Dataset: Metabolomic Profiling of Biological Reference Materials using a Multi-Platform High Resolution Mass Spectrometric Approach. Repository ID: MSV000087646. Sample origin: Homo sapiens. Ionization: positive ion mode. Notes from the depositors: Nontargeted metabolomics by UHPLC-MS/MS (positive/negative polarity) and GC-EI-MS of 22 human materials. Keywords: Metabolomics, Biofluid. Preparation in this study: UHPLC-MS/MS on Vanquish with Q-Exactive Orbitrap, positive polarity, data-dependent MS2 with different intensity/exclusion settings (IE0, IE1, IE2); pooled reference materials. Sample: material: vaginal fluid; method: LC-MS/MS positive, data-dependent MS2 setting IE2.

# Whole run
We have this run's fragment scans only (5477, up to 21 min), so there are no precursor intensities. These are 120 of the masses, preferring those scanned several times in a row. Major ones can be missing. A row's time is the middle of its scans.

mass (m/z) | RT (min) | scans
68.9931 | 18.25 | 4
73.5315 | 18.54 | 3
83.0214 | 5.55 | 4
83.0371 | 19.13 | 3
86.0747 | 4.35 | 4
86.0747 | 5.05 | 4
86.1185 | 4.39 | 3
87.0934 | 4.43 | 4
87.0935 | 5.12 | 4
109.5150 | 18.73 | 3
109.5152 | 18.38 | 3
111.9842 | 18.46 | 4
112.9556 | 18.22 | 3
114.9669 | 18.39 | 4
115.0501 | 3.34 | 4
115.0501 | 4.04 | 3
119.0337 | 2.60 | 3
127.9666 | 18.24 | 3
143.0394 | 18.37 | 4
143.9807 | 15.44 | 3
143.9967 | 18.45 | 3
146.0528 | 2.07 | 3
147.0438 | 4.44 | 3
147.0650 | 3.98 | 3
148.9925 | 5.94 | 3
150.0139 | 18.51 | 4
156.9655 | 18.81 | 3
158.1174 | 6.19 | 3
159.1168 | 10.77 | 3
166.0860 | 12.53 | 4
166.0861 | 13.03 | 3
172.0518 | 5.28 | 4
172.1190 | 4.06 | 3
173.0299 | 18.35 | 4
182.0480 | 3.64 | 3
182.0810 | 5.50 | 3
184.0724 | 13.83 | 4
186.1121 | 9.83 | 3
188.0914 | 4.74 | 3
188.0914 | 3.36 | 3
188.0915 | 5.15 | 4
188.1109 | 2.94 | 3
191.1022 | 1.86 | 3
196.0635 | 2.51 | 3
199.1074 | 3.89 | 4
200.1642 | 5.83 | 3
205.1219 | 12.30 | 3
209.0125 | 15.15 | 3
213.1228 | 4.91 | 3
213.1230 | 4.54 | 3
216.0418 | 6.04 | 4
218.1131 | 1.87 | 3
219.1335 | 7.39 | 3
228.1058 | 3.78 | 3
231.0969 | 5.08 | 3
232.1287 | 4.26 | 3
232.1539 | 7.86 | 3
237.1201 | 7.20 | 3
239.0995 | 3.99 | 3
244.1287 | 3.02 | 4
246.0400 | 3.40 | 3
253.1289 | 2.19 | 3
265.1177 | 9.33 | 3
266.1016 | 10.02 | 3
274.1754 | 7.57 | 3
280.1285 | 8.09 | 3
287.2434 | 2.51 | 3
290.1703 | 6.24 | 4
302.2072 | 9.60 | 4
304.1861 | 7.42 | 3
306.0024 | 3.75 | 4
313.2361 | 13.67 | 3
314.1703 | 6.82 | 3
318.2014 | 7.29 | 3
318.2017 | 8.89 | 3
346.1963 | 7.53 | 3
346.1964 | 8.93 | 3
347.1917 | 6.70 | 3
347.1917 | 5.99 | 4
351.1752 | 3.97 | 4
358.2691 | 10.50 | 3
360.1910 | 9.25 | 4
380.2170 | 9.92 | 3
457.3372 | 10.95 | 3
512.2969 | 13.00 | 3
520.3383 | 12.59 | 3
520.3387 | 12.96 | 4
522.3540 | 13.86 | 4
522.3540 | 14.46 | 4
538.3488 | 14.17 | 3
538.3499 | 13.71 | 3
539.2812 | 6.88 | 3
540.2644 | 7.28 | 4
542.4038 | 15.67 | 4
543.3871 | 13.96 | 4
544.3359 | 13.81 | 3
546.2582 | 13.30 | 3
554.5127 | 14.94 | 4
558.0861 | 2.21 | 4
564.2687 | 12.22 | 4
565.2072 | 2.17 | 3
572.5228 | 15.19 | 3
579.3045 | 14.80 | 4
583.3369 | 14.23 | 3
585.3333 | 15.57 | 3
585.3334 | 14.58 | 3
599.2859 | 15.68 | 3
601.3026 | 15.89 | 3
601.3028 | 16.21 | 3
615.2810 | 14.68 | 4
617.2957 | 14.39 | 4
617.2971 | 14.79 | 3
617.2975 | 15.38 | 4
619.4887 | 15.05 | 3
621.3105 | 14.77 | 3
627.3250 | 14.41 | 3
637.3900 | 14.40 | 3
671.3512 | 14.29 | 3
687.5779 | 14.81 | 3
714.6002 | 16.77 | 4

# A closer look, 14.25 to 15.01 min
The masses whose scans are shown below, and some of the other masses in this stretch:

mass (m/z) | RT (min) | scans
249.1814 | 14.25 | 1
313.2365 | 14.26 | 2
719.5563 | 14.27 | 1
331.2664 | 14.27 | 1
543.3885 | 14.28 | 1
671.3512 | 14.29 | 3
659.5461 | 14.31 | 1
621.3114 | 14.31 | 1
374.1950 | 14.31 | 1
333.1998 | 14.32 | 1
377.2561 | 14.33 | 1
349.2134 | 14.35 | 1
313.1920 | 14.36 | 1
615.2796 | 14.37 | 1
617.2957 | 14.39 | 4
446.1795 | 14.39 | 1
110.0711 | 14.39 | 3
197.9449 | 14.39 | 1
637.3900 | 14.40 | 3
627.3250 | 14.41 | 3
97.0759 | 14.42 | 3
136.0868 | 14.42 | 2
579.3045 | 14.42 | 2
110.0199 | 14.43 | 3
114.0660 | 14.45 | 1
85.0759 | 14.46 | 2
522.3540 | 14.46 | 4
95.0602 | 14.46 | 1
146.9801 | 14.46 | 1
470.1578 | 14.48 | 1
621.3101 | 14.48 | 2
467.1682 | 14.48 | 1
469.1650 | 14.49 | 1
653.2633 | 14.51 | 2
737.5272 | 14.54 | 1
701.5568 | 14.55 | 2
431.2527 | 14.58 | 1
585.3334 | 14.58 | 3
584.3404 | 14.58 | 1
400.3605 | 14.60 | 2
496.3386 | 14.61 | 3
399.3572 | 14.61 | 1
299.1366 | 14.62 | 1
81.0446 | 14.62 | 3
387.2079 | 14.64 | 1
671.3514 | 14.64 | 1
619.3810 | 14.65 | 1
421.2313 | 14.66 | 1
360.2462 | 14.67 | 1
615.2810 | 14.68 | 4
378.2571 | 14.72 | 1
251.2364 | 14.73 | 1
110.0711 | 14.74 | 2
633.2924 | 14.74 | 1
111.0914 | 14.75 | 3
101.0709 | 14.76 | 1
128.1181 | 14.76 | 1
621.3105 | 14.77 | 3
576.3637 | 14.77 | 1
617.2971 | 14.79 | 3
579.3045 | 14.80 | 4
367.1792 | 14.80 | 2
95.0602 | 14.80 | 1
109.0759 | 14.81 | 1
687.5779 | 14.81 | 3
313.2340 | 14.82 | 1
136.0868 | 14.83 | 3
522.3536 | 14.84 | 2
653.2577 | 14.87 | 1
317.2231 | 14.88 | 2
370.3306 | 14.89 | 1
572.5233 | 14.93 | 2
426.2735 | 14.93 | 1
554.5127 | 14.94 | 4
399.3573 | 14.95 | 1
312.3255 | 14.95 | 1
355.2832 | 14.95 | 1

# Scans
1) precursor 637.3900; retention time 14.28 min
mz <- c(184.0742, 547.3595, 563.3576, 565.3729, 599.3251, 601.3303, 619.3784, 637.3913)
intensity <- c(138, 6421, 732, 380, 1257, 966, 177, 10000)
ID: No confident match or formula.

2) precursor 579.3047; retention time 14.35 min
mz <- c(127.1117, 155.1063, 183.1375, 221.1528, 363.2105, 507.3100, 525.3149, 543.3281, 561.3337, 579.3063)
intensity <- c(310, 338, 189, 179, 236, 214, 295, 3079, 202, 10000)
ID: Neutral losses: HCl to 543.3281. Fragments with one fitting formula: 155.1063 C9H15O2+, 127.1117 C8H15O+.

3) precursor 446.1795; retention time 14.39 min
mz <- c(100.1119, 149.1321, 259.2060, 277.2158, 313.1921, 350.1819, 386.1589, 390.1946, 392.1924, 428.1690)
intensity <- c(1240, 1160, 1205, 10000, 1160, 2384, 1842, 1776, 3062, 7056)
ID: Neutral losses: H2O to 428.1690, C2H4O2 to 386.1589. Fragments with one fitting formula: 149.1321 C11H17+, 100.1119 C6H14N+.

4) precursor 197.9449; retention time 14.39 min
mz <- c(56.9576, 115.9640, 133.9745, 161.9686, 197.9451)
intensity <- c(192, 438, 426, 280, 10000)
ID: Likely inorganic or metal-containing ion.

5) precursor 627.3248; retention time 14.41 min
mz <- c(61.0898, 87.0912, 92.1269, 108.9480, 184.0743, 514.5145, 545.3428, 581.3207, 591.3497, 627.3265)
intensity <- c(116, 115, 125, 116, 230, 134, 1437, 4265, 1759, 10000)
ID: Neutral losses: HCl to 591.3497, CH2O2 to 581.3207.

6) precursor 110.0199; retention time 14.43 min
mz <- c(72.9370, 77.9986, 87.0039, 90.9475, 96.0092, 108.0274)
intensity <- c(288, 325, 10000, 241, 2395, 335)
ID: Likely inorganic or metal-containing ion.

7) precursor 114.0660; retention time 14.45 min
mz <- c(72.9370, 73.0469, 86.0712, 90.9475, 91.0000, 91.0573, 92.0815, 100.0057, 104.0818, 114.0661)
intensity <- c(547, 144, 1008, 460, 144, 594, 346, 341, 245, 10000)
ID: Likely formula C4H7N3O ([M+H]+, ion C4H8N3O+).

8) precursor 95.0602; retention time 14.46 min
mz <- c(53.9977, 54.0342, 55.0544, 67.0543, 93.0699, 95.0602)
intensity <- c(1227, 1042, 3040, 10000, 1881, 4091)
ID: Likely formula C5H6N2 ([M+H]+, ion C5H7N2+).

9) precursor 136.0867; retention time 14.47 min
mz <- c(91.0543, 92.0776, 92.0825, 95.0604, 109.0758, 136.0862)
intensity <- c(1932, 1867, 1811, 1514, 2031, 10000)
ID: Composition C7H10N3+; not identified further.

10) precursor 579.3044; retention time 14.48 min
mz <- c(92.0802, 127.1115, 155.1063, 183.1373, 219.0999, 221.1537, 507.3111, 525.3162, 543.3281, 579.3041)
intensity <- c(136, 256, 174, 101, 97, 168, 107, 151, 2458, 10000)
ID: Neutral losses: HCl to 543.3281. Fragments with one fitting formula: 155.1063 C9H15O2+, 127.1115 C8H15O+.

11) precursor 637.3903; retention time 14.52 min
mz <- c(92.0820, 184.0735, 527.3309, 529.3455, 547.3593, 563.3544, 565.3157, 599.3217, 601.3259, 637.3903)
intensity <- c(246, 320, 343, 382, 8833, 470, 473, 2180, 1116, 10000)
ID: Tentative composition C30H62KO11+. Another ion of the same compound would help confirm this.
Peak assignments: 547.3593 = C27H56KO8+ (C3H6O3 lost) | 563.3544 = C27H56KO9+ (C3H6O2 lost) | 637.3903 = C30H62KO11+ (precursor)

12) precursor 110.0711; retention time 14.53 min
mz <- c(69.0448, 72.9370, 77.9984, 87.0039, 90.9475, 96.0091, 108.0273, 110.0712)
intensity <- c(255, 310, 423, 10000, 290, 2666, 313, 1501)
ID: Tentative composition C5H8N3+. A better scan would help confirm this. Some main peaks are unassigned, so the spectrum may be mixed.

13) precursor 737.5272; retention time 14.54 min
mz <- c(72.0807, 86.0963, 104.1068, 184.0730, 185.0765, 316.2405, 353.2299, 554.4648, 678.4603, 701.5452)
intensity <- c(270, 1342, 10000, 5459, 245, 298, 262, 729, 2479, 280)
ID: Fragments with one fitting formula: 104.1068 C5H14NO+, 86.0963 C5H12N+.

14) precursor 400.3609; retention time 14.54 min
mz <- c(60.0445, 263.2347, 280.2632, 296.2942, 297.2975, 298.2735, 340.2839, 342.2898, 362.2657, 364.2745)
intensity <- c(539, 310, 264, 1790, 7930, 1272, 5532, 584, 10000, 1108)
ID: Tentative composition C23H47N2O3+. What was isolated is the M+1 isotope of that ion.

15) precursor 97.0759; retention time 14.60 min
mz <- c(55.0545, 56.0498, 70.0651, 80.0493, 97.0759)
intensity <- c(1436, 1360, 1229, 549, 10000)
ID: Composition C5H9N2+; not identified further.
Peak assignments: 55.0545 = C4H7+ (CH2N2 lost) | 56.0498 = C3H6N+ (C2H3N lost) | 70.0651 = C4H8N+ (HCN lost) | 80.0493 = C5H6N+ (NH3 lost) | 97.0759 = C5H9N2+ (precursor)

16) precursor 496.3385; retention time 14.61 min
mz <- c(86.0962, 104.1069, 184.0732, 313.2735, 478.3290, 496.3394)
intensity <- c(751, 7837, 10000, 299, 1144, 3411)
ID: Fragments are those of a lysophosphatidylcholine. Mass fits LPC 16:0, C24H50NO7P, as [M+H]+.
Peak assignments: 86.0962 = C5H12N+ | 104.1069 = C5H14NO+ | 184.0732 = C5H15NO4P+ | 478.3290 = C24H49NO6P+ (H2O lost) | 496.3394 = C24H51NO7P+ (precursor)

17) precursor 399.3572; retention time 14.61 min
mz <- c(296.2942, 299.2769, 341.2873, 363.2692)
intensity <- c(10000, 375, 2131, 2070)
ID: Likely pendecamaine, CCCCCCCCCCCCCCCC(=O)NCCC[N+](C)(C)CC(=O)[O-] or a close isomer (C23H46N2O3, [M+H]+).
Peak assignments: 296.2942 = C19H38NO+ (C4H9NO2 lost)

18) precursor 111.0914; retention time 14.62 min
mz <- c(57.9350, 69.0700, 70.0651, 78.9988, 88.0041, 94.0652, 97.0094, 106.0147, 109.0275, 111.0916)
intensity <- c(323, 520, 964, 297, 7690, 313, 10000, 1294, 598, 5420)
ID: Composition C6H11N2+; not identified further. A better scan would help confirm this. Some main peaks are unassigned, so the spectrum may be mixed.

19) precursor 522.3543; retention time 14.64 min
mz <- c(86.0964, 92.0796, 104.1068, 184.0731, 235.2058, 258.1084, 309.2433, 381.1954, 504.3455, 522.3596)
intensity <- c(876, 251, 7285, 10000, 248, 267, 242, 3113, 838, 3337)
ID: [M+H]+ of LPC 18:1, C26H52NO7P (rule-based lipid annotation).
Peak assignments: 86.0964 = C5H12N+ | 104.1068 = C5H14NO+ | 184.0731 = C5H15NO4P+ | 504.3455 = C26H51NO6P+ (H2O lost) | 522.3596 = C26H53NO7P+ (precursor)

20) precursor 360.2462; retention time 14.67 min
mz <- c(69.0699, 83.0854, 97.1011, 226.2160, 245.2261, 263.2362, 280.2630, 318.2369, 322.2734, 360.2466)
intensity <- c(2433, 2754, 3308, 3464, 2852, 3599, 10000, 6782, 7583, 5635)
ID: Neutral losses: C2H2O to 318.2369. Fragments with one fitting formula: 97.1011 C7H13+, 83.0854 C6H11+, 69.0699 C5H9+.

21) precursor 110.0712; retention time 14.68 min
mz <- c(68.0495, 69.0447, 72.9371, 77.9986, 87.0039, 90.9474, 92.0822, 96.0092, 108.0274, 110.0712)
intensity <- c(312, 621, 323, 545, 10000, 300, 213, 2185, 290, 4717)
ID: Tentative composition C5H8N3+. A better scan would help confirm this. Some main peaks are unassigned, so the spectrum may be mixed.

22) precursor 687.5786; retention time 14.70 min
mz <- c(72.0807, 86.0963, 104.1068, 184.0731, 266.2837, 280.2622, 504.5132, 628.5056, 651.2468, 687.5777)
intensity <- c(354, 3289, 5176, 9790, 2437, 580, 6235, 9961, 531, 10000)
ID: Likely the lipid SM 34:0;O2 (C39H81N2O6P, [M+H-H2O]+).
Peak assignments: 86.0963 = C5H12N+ | 104.1068 = C5H14NO+ | 184.0731 = C5H15NO4P+ | 266.2837 = C18H36N+ | 280.2622 = C18H34NO+ | 504.5132 = C34H66NO+ (C5H14NO4P lost) | 628.5056 = C36H71NO5P+ (C3H9N lost) | 687.5777 = C39H80N2O5P+ (precursor)

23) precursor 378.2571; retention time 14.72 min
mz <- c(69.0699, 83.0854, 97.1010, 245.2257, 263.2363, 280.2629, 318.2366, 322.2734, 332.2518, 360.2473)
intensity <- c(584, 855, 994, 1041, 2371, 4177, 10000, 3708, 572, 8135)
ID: Candidate ion formulas, none certain: C21H36N3OS+, score 0.14. Neutral losses: H2O to 360.2473, C2H4O2 to 318.2366. Fragments with one fitting formula: 97.1010 C7H13+, 83.0854 C6H11+, 69.0699 C5H9+.

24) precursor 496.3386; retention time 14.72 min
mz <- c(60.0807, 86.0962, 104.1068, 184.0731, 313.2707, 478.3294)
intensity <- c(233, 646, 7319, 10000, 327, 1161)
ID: LPC 16:0, C24H50NO7P, [M+H]+; lysophosphatidylcholine by its class-specific fragments.
Peak assignments: 86.0962 = C5H12N+ | 104.1068 = C5H14NO+ | 184.0731 = C5H15NO4P+ | 478.3294 = C24H49NO6P+ (H2O lost)

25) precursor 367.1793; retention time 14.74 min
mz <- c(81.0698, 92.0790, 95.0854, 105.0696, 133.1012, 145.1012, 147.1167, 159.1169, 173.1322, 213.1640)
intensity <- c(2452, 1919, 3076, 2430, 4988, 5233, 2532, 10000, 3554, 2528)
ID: Candidate ion formulas, none certain: C25H23N2O+, score 0.46; C21H29NaO2P+, score 0.18. Fragments with one fitting formula: 173.1322 C13H17+, 159.1169 C12H15+, 147.1167 C11H15+, 145.1012 C11H13+, 133.1012 C10H13+, 105.0696 C8H9+, 95.0854 C7H11+, 81.0698 C6H9+.

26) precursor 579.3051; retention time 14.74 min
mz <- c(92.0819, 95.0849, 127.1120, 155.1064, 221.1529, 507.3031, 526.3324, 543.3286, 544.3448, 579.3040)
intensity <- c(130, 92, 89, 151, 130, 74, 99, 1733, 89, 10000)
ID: Neutral losses: HCl to 543.3286. Fragments with one fitting formula: 155.1064 C9H15O2+, 127.1120 C8H15O+, 95.0849 C7H11+.

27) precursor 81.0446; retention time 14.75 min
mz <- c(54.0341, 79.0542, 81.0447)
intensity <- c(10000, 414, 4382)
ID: Likely formula C4H4N2 ([M+H]+, ion C4H5N2+).
Peak assignments: 54.0341 = C3H4N+ (HCN lost) | 81.0447 = C4H5N2+ (precursor)
Chance of each structure for C4H4N2 [M+H]+: Pyrazine, c1cnccn1 (0.28) | Pyrimidine, c1cncnc1 (0.16) | Pyridazine, c1ccnnc1 (0.05) | something else (0.51)

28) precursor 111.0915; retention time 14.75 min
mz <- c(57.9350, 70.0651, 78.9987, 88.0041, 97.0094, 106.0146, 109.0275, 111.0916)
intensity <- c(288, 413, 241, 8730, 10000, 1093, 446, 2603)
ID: Composition C6H11N2+; not identified further. A better scan would help confirm this. Some main peaks are unassigned, so the spectrum may be mixed.

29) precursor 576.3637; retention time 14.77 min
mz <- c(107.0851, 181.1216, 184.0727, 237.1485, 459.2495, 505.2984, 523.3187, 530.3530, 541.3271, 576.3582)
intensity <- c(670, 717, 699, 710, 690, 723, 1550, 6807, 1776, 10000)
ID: Neutral losses: H2O + NH3 to 541.3271. Fragments with one fitting formula: 107.0851 C8H11+.

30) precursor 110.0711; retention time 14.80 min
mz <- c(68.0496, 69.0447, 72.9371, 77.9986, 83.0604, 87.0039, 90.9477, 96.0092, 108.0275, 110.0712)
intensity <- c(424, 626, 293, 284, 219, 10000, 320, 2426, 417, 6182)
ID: Tentative composition C5H8N3+. A better scan would help confirm this. Some main peaks are unassigned, so the spectrum may be mixed.

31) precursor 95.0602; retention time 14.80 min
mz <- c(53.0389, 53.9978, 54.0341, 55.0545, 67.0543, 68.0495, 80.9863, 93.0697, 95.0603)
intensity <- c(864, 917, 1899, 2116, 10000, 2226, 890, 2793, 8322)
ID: Likely formula C5H6N2 ([M+H]+, ion C5H7N2+).

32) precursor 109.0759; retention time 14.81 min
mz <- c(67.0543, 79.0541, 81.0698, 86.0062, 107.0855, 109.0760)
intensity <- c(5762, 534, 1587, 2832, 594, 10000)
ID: [M+H]+ of C6H8N2; a weak lead is 2,5-dimethylpyrazine, Cc1cnc(C)cn1 or something close to it. Class: Diazines.
Peak assignments: 67.0543 = C5H7+ (CH2N2 lost) | 109.0760 = C6H9N2+ (precursor)
Chance of each structure for C6H8N2 [M+H]+: 2,5-dimethylpyrazine, Cc1cnc(C)cn1 (0.24) | 2,6-dimethylpyrazine, Cc1cncc(C)n1 (0.16) | 2-methyl-3,4-diazabicyclo[4.1.0]hepta-2,4-diene, CC1=NN=CC2CC12 (0.05) | something else (0.55)

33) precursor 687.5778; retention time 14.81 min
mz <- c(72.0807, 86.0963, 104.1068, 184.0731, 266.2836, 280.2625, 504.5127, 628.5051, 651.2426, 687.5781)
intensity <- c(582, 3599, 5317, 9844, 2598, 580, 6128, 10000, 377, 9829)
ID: Likely the lipid SM 34:0;O2 (C39H81N2O6P, [M+H-H2O]+).
Peak assignments: 72.0807 = C4H10N+ | 86.0963 = C5H12N+ | 104.1068 = C5H14NO+ | 184.0731 = C5H15NO4P+ | 266.2836 = C18H36N+ | 280.2625 = C18H34NO+ | 504.5127 = C34H66NO+ (C5H14NO4P lost) | 628.5051 = C36H71NO5P+ (C3H9N lost) | 687.5781 = C39H80N2O5P+ (precursor)

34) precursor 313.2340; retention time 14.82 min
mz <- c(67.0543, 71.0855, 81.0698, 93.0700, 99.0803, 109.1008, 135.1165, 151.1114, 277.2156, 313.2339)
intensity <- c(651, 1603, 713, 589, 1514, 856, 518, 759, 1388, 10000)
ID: Likely formula C16H34O4 ([M+Na]+, ion C16H34NaO4+). Another ion of the same compound would help confirm this.
Peak assignments: 67.0543 = C5H7+ | 71.0855 = C5H11+ | 81.0698 = C6H9+ | 93.0700 = C7H9+ | 99.0803 = C6H11O+ | 109.1008 = C8H13+ | 135.1165 = C10H15+ | 151.1114 = C10H15O+ | 313.2339 = C16H34NaO4+ (precursor)

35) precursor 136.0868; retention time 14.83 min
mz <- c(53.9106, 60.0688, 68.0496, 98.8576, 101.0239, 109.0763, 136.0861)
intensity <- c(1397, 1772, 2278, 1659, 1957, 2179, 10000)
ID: Composition C7H10N3+; not identified further.

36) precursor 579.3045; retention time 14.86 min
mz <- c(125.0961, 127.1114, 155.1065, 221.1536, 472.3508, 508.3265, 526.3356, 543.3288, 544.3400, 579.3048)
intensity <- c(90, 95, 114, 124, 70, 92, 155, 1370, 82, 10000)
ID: Neutral losses: HCl to 543.3288. Fragments with one fitting formula: 155.1065 C9H15O2+, 127.1114 C8H15O+, 125.0961 C8H13O+.

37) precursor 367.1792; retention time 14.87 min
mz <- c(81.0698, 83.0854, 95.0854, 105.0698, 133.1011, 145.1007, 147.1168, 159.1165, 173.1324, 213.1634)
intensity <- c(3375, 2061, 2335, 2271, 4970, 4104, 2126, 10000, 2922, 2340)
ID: Candidate ion formulas, none certain: C25H23N2O+, score 0.43; C21H29NaO2P+, score 0.19. Fragments with one fitting formula: 173.1324 C13H17+, 159.1165 C12H15+, 147.1168 C11H15+, 145.1007 C11H13+, 133.1011 C10H13+, 105.0698 C8H9+, 95.0854 C7H11+, 83.0854 C6H11+, 81.0698 C6H9+.

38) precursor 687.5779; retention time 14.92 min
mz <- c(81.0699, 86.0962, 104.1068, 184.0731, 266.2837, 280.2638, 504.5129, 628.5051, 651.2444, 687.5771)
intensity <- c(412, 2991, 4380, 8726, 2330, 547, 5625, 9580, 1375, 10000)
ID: Likely the lipid SM 34:0;O2 (C39H81N2O6P, [M+H-H2O]+).
Peak assignments: 81.0699 = C6H9+ | 86.0962 = C5H12N+ | 104.1068 = C5H14NO+ | 184.0731 = C5H15NO4P+ | 266.2837 = C18H36N+ | 280.2638 = C18H34NO+ | 504.5129 = C34H66NO+ (C5H14NO4P lost) | 628.5051 = C36H71NO5P+ (C3H9N lost) | 687.5771 = C39H80N2O5P+ (precursor)

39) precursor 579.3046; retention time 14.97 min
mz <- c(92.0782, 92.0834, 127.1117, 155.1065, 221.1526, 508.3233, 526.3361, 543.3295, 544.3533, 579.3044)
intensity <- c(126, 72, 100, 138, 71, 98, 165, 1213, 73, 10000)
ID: Neutral losses: HCl to 543.3295. Fragments with one fitting formula: 155.1065 C9H15O2+, 127.1117 C8H15O+.

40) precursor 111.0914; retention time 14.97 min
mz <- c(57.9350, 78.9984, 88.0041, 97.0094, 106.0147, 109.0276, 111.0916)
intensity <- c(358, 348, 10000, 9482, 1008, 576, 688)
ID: Composition C6H11N2+; not identified further. A better scan would help confirm this. Some main peaks are unassigned, so the spectrum may be mixed.

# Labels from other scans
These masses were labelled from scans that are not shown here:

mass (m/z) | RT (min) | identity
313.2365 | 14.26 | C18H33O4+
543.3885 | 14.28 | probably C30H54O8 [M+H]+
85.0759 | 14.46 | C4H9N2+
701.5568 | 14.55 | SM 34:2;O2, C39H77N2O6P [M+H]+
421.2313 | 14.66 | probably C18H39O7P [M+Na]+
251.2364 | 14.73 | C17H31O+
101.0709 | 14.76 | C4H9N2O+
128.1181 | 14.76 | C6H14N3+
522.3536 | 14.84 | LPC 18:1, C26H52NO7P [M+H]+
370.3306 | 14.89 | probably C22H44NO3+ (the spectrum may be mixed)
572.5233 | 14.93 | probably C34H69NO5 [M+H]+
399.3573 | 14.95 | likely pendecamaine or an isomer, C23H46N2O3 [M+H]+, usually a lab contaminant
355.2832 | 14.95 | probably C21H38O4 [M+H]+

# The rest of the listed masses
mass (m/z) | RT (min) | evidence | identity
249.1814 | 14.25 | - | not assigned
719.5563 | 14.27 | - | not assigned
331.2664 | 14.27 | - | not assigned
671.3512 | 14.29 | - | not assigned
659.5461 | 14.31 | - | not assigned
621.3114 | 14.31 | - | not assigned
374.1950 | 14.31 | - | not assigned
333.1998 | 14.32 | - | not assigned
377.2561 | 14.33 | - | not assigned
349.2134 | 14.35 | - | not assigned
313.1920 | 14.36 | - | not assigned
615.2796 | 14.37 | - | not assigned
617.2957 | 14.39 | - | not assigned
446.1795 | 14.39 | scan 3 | not assigned
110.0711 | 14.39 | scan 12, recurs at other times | tentatively C5H8N3+ (the spectrum may be mixed) (perhaps background, or a peak's tail)
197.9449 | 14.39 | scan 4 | probably an inorganic or metal-containing ion
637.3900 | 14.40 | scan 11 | tentatively C30H62KO11+
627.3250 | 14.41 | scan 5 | not assigned
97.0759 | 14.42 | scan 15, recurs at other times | C5H9N2+ (perhaps background, or a peak's tail)
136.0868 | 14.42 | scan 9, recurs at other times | probably C7H10N3+ (perhaps background, or a peak's tail)
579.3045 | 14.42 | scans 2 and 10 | not assigned
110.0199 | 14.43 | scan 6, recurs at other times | probably an inorganic or metal-containing ion (perhaps background, or a peak's tail)
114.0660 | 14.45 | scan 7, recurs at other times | probably C4H7N3O [M+H]+ (perhaps background, or a peak's tail)
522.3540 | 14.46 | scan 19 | LPC 18:1, C26H52NO7P [M+H]+
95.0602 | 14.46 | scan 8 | probably C5H6N2 [M+H]+
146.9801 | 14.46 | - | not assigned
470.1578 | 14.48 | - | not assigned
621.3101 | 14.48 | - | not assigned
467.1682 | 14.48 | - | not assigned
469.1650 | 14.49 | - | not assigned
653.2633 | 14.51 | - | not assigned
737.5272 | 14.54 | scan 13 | not assigned
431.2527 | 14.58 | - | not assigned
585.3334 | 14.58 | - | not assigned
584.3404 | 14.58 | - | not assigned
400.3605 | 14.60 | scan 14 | perhaps an isotope peak of C23H47N2O3+
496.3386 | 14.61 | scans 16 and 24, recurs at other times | LPC 16:0, C24H50NO7P [M+H]+ (perhaps background, or a peak's tail)
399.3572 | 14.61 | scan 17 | likely pendecamaine or an isomer, C23H46N2O3 [M+H]+, usually a lab contaminant
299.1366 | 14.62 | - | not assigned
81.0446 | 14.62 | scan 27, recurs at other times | probably C4H4N2 [M+H]+ (perhaps background, or a peak's tail)
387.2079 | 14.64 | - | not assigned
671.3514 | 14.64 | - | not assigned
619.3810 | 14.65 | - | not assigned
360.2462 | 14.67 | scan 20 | not assigned
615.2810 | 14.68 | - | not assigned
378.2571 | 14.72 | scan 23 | not assigned
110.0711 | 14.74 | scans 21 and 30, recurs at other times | tentatively C5H8N3+ (the spectrum may be mixed) (perhaps background, or a peak's tail)
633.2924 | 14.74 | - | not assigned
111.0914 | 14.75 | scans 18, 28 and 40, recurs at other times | probably C6H11N2+ (the spectrum may be mixed) (perhaps background, or a peak's tail)
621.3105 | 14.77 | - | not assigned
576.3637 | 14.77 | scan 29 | not assigned
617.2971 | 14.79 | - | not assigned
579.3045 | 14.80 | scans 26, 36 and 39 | not assigned
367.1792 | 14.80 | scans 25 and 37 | not assigned
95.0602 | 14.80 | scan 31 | probably C5H6N2 [M+H]+
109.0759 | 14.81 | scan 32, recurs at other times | tentatively 2,5-dimethylpyrazine or an isomer, C6H8N2 [M+H]+ (perhaps background, or a peak's tail)
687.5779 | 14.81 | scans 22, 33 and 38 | likely SM 34:0;O2, C39H81N2O6P [M+H-H2O]+
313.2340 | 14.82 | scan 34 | probably C16H34O4 [M+Na]+
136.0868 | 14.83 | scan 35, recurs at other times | probably C7H10N3+ (perhaps background, or a peak's tail)
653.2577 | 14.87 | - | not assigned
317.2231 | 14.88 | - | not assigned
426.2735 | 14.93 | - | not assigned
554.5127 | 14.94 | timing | probably [M+H-H2O]+ of the molecule that gives 572.5233 (C34H69NO5)
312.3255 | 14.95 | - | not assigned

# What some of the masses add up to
- At 14.93 min, 2 masses probably come from one molecule, C34H69NO5: 572.5233 [M+H]+ and 554.5127 [M+H-H2O]+.